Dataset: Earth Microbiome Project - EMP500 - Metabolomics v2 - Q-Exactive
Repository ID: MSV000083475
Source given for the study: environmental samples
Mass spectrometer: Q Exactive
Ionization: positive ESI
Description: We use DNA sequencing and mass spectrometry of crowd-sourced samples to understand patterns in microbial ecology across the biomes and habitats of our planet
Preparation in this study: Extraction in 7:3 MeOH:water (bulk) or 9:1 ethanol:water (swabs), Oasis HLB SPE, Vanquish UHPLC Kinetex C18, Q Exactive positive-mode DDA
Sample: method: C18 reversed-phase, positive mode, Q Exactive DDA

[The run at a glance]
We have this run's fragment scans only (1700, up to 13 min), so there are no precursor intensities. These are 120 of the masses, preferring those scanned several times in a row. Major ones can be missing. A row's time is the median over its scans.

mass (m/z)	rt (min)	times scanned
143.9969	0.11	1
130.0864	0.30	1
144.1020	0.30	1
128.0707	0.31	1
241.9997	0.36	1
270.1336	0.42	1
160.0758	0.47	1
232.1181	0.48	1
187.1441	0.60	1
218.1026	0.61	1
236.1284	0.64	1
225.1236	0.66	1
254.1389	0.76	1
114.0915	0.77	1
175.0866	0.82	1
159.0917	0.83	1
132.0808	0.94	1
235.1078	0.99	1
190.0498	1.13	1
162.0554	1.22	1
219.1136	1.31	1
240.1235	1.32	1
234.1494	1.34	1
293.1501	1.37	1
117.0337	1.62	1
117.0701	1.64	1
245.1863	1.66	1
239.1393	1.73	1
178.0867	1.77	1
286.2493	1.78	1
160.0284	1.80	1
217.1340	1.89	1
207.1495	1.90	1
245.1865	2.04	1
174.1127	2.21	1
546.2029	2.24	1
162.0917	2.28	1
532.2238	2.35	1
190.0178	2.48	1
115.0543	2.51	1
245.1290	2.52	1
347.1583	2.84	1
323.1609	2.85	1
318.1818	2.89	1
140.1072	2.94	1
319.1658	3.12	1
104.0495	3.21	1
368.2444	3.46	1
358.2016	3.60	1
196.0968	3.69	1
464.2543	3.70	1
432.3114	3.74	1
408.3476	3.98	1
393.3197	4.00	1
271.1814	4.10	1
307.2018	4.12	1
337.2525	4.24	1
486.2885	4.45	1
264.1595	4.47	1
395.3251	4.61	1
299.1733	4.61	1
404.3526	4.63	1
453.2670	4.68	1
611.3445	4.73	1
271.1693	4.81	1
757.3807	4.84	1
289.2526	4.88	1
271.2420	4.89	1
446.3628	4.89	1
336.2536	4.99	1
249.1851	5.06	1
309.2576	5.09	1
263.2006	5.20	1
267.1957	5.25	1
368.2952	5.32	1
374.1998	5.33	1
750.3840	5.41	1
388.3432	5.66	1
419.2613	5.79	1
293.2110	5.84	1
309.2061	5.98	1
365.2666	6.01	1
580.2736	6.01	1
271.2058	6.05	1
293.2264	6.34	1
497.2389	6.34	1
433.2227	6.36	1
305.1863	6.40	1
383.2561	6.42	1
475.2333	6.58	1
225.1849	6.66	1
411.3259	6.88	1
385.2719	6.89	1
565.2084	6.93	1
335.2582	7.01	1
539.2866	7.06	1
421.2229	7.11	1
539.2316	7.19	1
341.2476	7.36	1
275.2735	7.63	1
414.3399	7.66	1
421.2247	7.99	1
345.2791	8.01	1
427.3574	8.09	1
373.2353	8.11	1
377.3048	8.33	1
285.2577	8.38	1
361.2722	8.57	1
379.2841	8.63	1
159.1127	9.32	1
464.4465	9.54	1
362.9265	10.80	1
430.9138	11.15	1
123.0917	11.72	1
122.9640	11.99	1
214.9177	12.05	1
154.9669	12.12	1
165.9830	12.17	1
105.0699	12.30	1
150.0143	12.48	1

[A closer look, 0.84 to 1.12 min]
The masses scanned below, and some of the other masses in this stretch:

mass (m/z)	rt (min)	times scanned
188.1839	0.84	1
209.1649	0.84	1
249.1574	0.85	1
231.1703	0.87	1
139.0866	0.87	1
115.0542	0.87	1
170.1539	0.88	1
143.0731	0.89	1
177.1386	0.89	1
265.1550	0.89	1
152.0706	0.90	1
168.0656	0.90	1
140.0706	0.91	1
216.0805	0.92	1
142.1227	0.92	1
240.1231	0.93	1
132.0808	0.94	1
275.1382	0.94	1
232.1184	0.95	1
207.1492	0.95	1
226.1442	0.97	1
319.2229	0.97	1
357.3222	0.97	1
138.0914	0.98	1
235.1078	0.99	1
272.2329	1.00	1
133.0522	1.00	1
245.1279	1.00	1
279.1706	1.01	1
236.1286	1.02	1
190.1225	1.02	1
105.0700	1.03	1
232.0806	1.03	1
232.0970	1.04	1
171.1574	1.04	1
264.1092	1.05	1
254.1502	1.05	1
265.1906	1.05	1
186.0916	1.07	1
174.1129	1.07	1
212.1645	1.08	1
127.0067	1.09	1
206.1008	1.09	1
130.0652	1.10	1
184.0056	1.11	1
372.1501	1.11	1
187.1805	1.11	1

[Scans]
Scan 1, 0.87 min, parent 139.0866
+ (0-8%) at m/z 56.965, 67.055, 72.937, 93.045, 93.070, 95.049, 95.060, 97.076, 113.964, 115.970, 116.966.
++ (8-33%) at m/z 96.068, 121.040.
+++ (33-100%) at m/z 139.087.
Likely formula C7H10N2O ([M+H]+, ion C7H11N2O+).
Chance of each structure for C7H10N2O [M+H]+:
  2-ethyl-3-methoxypyrazine, CCc1nccnc1OC: 0.25
  none of these: 0.75
Peak assignments:
  139.087 C7H11N2O+ precursor
  97.076 C5H9N2+
  95.060 C5H7N2+
  95.049 C6H7O+
  93.045 C5H5N2+
  67.055 C5H7+

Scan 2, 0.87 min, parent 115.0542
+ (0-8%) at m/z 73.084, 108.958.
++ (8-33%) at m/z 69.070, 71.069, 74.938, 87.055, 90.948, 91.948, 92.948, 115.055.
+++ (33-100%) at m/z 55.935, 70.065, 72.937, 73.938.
Likely inorganic or metal-containing ion. This scan alone may not settle the call.

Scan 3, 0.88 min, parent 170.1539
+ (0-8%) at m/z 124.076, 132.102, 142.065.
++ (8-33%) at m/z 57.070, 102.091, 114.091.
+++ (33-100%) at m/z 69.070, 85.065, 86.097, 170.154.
The ion is C10H20NO+.
Peak assignments:
  170.154 C10H20NO+ precursor
  114.091 C6H12NO+
  102.091 C5H12NO+
  86.097 C5H12N+
  85.065 C5H9O+
  69.070 C5H9+
  57.070 C4H9+

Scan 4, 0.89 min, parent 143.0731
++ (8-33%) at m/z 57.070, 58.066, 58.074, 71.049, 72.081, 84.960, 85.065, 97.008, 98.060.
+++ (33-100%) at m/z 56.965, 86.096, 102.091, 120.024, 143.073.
Unknown.

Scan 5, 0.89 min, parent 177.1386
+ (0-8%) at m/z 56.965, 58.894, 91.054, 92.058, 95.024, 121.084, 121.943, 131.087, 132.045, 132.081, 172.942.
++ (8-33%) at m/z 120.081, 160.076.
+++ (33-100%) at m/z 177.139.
Likely formula C11H16N2 ([M+H]+, ion C11H17N2+).
Peak assignments:
  177.139 C11H17N2+ precursor
  132.081 C9H10N+
  120.081 C8H10N+
  91.054 C7H7+

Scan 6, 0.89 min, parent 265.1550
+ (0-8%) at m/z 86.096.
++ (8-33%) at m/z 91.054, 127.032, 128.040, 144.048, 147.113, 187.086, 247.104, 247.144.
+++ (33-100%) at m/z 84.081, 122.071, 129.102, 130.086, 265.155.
Likely formula C14H20N2O3 ([M+H]+, ion C14H21N2O3+).
Chance of each structure for C14H20N2O3 [M+H]+:
  6-amino-2-[(2-phenylacetyl)amino]hexanoic acid, NCCCCC(NC(=O)Cc1ccccc1)C(=O)O (in silico): 0.12
  none of these: 0.88
Peak assignments:
  265.155 C14H21N2O3+ precursor
  247.144 C14H19N2O2+
  187.086 C11H11N2O+
  147.113 C6H15N2O2+
  130.086 C6H12NO2+
  129.102 C6H13N2O+
  91.054 C7H7+
  86.096 C5H12N+
  84.081 C5H10N+

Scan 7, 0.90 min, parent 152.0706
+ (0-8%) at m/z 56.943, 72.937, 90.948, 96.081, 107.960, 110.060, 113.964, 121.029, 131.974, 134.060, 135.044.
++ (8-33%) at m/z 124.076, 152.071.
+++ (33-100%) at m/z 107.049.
The ion is C8H10NO2+.
Peak assignments:
  152.071 C8H10NO2+ precursor
  134.060 C8H8NO+
  124.076 C7H10NO+
  107.049 C7H7O+

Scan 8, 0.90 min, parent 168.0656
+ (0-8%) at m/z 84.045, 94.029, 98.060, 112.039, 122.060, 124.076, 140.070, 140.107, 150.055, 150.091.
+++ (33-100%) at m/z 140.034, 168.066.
The ion is C8H10NO3+.
Peak assignments:
  168.066 C8H10NO3+ precursor
  150.055 C8H8NO2+
  140.070 C7H10NO2+
  140.034 C6H6NO3+
  122.060 C7H8NO+
  112.039 C5H6NO2+
  98.060 C5H8NO+
  94.029 C5H4NO+

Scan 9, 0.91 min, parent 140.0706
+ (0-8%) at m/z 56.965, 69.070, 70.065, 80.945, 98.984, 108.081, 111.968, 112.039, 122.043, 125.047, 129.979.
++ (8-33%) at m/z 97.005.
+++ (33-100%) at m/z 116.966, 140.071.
Likely formula C7H9NO2 ([M+H]+, ion C7H10NO2+).

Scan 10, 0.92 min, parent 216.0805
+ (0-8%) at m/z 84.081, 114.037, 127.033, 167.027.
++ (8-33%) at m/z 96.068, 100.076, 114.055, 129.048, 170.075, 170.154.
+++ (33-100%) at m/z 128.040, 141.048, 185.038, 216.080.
[M+H]+ of C8H13N3O2S; a weak lead is Ovothiol B, CNC(Cc1c(S)ncn1C)C(=O)O or something close to it.
Chance of each structure for C8H13N3O2S [M+H]+:
  Ovothiol B, CNC(Cc1c(S)ncn1C)C(=O)O: 0.38
  none of these: 0.62
Peak assignments:
  216.080 C8H14N3O2S+ precursor
  185.038 C7H9N2O2S+
  170.075 C7H12N3S+
  167.027 C7H7N2OS+
  141.048 C6H9N2S+
  129.048 C5H9N2S+
  127.033 C5H7N2S+
  114.055 C5H8NO2+
  114.037 C5H8NS+
  100.076 C5H10NO+
  84.081 C5H10N+

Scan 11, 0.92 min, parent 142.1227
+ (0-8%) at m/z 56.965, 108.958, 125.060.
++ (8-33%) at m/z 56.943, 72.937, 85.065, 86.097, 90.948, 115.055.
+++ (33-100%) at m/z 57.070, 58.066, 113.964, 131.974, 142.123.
Likely formula C8H15NO ([M+H]+, ion C8H16NO+).
Peak assignments:
  142.123 C8H16NO+ precursor
  86.097 C5H12N+
  85.065 C5H9O+
  58.066 C3H8N+
  57.070 C4H9+

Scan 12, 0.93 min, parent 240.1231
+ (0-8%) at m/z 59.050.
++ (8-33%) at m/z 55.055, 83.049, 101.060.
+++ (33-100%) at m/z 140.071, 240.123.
The ion is C12H18NO4+.
Peak assignments:
  240.123 C12H18NO4+ precursor
  140.071 C7H10NO2+
  101.060 C5H9O2+
  83.049 C5H7O+
  59.050 C3H7O+
  55.055 C4H7+

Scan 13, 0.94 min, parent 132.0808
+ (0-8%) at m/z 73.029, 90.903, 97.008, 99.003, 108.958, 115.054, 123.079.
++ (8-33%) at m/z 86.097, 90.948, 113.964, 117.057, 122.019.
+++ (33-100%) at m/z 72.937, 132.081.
Best ion formula, uncertain: C9H10N+. Some main peaks are unassigned, so the spectrum may be mixed.

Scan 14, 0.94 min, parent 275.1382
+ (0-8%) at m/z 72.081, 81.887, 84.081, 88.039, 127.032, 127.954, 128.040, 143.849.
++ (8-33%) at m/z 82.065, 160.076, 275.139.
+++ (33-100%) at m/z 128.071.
By mass alone: 128.071 C6H10NO2+, 82.065 C5H8N+.

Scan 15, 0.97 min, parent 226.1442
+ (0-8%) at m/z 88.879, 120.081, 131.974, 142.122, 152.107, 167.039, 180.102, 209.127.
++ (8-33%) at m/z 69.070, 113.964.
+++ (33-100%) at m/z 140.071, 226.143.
Likely formula C12H19NO3 ([M+H]+, ion C12H20NO3+).
Peak assignments:
  226.143 C12H20NO3+ precursor
  180.102 C10H14NO2+
  140.071 C7H10NO2+
  69.070 C5H9+

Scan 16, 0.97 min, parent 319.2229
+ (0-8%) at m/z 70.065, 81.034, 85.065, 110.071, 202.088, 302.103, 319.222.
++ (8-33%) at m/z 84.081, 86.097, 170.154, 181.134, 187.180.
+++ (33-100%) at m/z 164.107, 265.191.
Likely formula C15H30N2O5 ([M+H]+, ion C15H31N2O5+). This scan alone may not settle the call.
Chance of each structure for C15H30N2O5 [M+H]+:
  Pegvaliase, COCCOCCCCCC(=O)NCCCCC(N)C(=O)O: 0.29
  none of these: 0.71
Peak assignments:
  319.222 C15H31N2O5+ precursor
  265.191 C15H25N2O2+
  187.180 C10H23N2O+
  170.154 C10H20NO+
  164.107 C10H14NO+
  86.097 C5H12N+
  84.081 C5H10N+
  70.065 C4H8N+

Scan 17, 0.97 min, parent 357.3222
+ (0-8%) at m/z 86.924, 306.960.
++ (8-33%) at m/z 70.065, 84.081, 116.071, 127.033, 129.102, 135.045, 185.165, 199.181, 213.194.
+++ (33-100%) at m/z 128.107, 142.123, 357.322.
Formula candidates: C19H41N4O2+ 0.58. Top candidate: [M+H]+ of C19H40N4O2. Under C19H41N4O2+: assigned product ions: 199.181 C11H23N2O+, 185.165 C10H21N2O+, 142.123 C8H16NO+, 135.045 C8H7O2+, 129.102 C6H13N2O+, 128.107 C7H14NO+, 116.071 C5H10NO2+, 84.081 C5H10N+, 70.065 C4H8N+.

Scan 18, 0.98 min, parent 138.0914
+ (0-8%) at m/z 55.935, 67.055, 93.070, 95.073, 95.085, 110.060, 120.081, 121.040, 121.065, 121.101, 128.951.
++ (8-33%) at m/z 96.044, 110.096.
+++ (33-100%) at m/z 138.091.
The ion is C8H12NO+.
Peak assignments:
  138.091 C8H12NO+ precursor
  121.065 C8H9O+
  120.081 C8H10N+
  110.096 C7H12N+
  110.060 C6H8NO+
  96.044 C5H6NO+
  95.085 C7H11+
  93.070 C7H9+
  67.055 C5H7+

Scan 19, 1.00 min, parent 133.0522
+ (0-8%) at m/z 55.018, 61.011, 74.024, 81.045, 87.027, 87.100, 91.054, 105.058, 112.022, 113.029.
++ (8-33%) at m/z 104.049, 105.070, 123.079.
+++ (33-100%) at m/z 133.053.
Precursor loses CO to 105.058. By mass alone: 104.049 C7H6N+, 91.054 C7H7+.

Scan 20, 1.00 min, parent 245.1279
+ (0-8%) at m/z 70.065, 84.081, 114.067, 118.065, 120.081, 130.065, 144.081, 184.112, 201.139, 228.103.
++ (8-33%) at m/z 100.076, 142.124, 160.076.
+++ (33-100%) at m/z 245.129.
By mass alone: 144.081 C10H10N+, 130.065 C9H8N+, 120.081 C8H10N+, 118.065 C8H8N+, 100.076 C5H10NO+, 84.081 C5H10N+, 70.065 C4H8N+.

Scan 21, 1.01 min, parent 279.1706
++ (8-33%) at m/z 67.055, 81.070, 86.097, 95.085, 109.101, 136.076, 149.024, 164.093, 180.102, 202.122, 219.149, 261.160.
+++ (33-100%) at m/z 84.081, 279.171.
The ion is C15H23N2O3+.
Peak assignments:
  279.171 C15H23N2O3+ precursor
  261.160 C15H21N2O2+
  219.149 C13H19N2O+
  202.122 C13H16NO+
  180.102 C10H14NO2+
  149.024 C8H5O3+
  136.076 C8H10NO+
  109.101 C8H13+
  95.085 C7H11+
  86.097 C5H12N+
  84.081 C5H10N+
  81.070 C6H9+
  67.055 C5H7+

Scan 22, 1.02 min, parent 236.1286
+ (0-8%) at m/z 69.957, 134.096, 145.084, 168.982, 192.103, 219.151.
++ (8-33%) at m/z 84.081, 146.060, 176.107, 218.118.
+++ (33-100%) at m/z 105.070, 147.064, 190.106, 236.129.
The ion is C13H18NO3+. This scan alone may not settle the call.
Peak assignments:
  236.129 C13H18NO3+ precursor
  218.118 C13H16NO2+
  176.107 C11H14NO+
  146.060 C9H8NO+
  134.096 C9H12N+
  105.070 C8H9+
  84.081 C5H10N+

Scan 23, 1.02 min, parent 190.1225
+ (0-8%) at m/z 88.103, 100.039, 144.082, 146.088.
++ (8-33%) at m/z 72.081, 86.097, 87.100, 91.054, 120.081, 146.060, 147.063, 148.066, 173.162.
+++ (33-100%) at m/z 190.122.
Best ion formula, uncertain: C12H16NO+.
Chance of each structure for C12H17NO2 [M+H-H2O]+:
  CC(C)(N)COC(=O)Cc1ccccc1 (in silico): 0.17
  none of these: 0.83
Peak assignments:
  190.122 C12H16NO+ precursor
  146.060 C9H8NO+
  144.082 C10H10N+
  120.081 C8H10N+
  91.054 C7H7+
  86.097 C5H12N+
  72.081 C4H10N+

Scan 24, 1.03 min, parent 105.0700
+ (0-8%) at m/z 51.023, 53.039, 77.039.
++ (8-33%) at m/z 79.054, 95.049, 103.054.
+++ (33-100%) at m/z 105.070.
The ion is C8H9+.

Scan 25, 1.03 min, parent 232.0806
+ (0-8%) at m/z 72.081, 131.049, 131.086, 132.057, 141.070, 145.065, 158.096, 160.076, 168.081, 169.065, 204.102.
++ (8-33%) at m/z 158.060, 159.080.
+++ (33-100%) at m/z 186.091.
Best ion formula, uncertain: C8H11N5NaO2+. Another ion of the same compound would help confirm this. Some main peaks are unassigned, so the spectrum may be mixed.

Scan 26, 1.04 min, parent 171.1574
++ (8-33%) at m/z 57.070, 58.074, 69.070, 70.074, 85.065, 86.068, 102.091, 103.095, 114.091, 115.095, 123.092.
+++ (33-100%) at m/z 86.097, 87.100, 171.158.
The ion is C10H20NO+. What was isolated is the M+1 isotope of that ion.

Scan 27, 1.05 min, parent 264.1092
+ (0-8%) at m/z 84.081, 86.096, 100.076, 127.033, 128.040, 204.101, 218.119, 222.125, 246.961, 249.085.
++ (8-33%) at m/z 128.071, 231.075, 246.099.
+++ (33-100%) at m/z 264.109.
Best ion formula, uncertain: C11H14N5O3+.
Peak assignments:
  264.109 C11H14N5O3+ precursor
  246.099 C11H12N5O2+
  231.075 C10H9N5O2+•
  204.101 C10H12N4O+•
  128.071 C6H10NO2+
  100.076 C5H10NO+
  84.081 C5H10N+

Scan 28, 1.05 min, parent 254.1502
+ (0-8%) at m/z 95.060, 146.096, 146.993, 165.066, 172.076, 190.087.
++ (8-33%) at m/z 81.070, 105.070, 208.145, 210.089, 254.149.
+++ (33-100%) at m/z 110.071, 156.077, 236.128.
[M+H]+ of C12H19N3O3; probably 2-(hexanoylamino)-3-(1H-imidazol-5-yl)propanoic acid, CCCCCC(=O)NC(Cc1cnc[nH]1)C(=O)O or a near isomer.
Chance of each structure for C12H19N3O3 [M+H]+:
  2-(hexanoylamino)-3-(1H-imidazol-5-yl)propanoic acid, CCCCCC(=O)NC(Cc1cnc[nH]1)C(=O)O: 0.35
  His-C6:0, CCCCCC(=O)NC(Cc1ncc[nH]1)C(=O)O: 0.04
  none of these: 0.61
Peak assignments:
  254.149 C12H20N3O3+ precursor
  208.145 C11H18N3O+
  172.076 C11H10NO+
  165.066 C8H9N2O2+
  156.077 C6H10N3O2+
  146.096 C10H12N+
  110.071 C5H8N3+
  105.070 C8H9+
  95.060 C5H7N2+
  81.070 C6H9+

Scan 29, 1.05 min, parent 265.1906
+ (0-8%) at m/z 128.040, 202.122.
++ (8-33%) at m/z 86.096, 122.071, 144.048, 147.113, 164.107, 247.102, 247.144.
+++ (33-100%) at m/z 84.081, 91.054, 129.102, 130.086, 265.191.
Best ion formula, uncertain: C15H25N2O2+. This scan alone may not settle the call.
Peak assignments:
  265.191 C15H25N2O2+ precursor
  202.122 C13H16NO+
  164.107 C10H14NO+
  147.113 C6H15N2O2+
  130.086 C6H12NO2+
  129.102 C6H13N2O+
  91.054 C7H7+
  86.096 C5H12N+
  84.081 C5H10N+

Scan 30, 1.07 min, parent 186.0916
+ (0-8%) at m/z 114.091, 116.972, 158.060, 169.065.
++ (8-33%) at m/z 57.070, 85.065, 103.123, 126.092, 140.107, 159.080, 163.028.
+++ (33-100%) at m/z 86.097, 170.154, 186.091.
Best ion formula, uncertain: C12H12NO+.

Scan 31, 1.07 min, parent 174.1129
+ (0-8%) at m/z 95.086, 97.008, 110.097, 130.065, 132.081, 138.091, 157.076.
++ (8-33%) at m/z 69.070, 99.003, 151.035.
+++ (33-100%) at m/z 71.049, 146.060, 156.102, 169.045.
Likely formula C8H15NO3 ([M+H]+, ion C8H16NO3+).
Chance of each structure for C8H15NO3 [M+H]+:
  swainsonine, OC1CN2CCCC(O)C2C1O: 0.26
  none of these: 0.74
Peak assignments:
  156.102 C8H14NO2+
  138.091 C8H12NO+
  110.097 C7H12N+
  95.086 C7H11+
  71.049 C4H7O+
  69.070 C5H9+

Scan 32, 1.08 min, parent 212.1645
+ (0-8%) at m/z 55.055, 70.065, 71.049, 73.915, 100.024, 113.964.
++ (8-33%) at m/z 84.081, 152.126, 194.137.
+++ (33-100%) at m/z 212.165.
Likely formula C12H21NO2 ([M+H]+, ion C12H22NO2+).

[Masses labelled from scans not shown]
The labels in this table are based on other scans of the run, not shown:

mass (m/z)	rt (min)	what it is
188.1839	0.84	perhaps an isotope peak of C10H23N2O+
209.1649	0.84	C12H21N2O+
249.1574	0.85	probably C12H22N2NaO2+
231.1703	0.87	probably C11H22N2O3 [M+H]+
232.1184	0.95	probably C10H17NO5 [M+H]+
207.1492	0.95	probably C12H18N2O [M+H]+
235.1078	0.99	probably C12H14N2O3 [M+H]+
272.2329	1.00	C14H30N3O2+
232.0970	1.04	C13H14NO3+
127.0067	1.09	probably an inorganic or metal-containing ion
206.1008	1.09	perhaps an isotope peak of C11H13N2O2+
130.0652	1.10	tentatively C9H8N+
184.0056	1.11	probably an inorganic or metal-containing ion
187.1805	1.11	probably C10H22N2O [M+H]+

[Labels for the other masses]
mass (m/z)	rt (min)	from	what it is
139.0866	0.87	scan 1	probably C7H10N2O [M+H]+
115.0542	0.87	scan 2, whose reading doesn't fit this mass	unlabelled
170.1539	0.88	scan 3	C10H20NO+
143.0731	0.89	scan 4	unlabelled
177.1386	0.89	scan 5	probably C11H16N2 [M+H]+
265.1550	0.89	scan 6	probably C14H20N2O3 [M+H]+
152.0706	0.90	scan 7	C8H10NO2+
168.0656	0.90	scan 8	C8H10NO3+
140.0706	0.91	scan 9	probably C7H9NO2 [M+H]+
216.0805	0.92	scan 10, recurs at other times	tentatively Ovothiol B or an isomer, C8H13N3O2S [M+H]+ (perhaps background, or a peak's tail)
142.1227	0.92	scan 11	probably C8H15NO [M+H]+
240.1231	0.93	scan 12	C12H18NO4+
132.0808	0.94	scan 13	tentatively C9H10N+ (the spectrum may be mixed)
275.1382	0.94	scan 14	unlabelled
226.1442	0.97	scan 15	probably C12H19NO3 [M+H]+
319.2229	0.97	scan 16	probably C15H30N2O5 [M+H]+
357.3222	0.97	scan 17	unlabelled
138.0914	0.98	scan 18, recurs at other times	C8H12NO+ (perhaps background, or a peak's tail)
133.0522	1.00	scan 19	unlabelled
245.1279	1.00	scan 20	unlabelled
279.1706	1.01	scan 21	C15H23N2O3+
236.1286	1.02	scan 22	probably C13H18NO3+
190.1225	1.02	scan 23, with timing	probably [M+H-NH3]+ of the molecule that gives 207.1492 (C12H18N2O)
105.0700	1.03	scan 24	probably C8H9+
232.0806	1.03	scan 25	tentatively C8H11N5NaO2+ (the spectrum may be mixed)
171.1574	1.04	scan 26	perhaps an isotope peak of C10H20NO+
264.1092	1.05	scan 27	tentatively C11H14N5O3+
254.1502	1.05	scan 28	likely 2-(hexanoylamino)-3-(1H-imidazol-5-yl)propanoic acid or an isomer, C12H19N3O3 [M+H]+
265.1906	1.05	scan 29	tentatively C15H25N2O2+
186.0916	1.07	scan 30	tentatively C12H12NO+
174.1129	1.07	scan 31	probably C8H15NO3 [M+H]+
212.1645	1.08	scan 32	probably C12H21NO2 [M+H]+
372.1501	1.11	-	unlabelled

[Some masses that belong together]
- At 0.95 min, 2 masses probably come from one molecule, C12H18N2O: 207.1492 [M+H]+ and 190.1225 [M+H-NH3]+.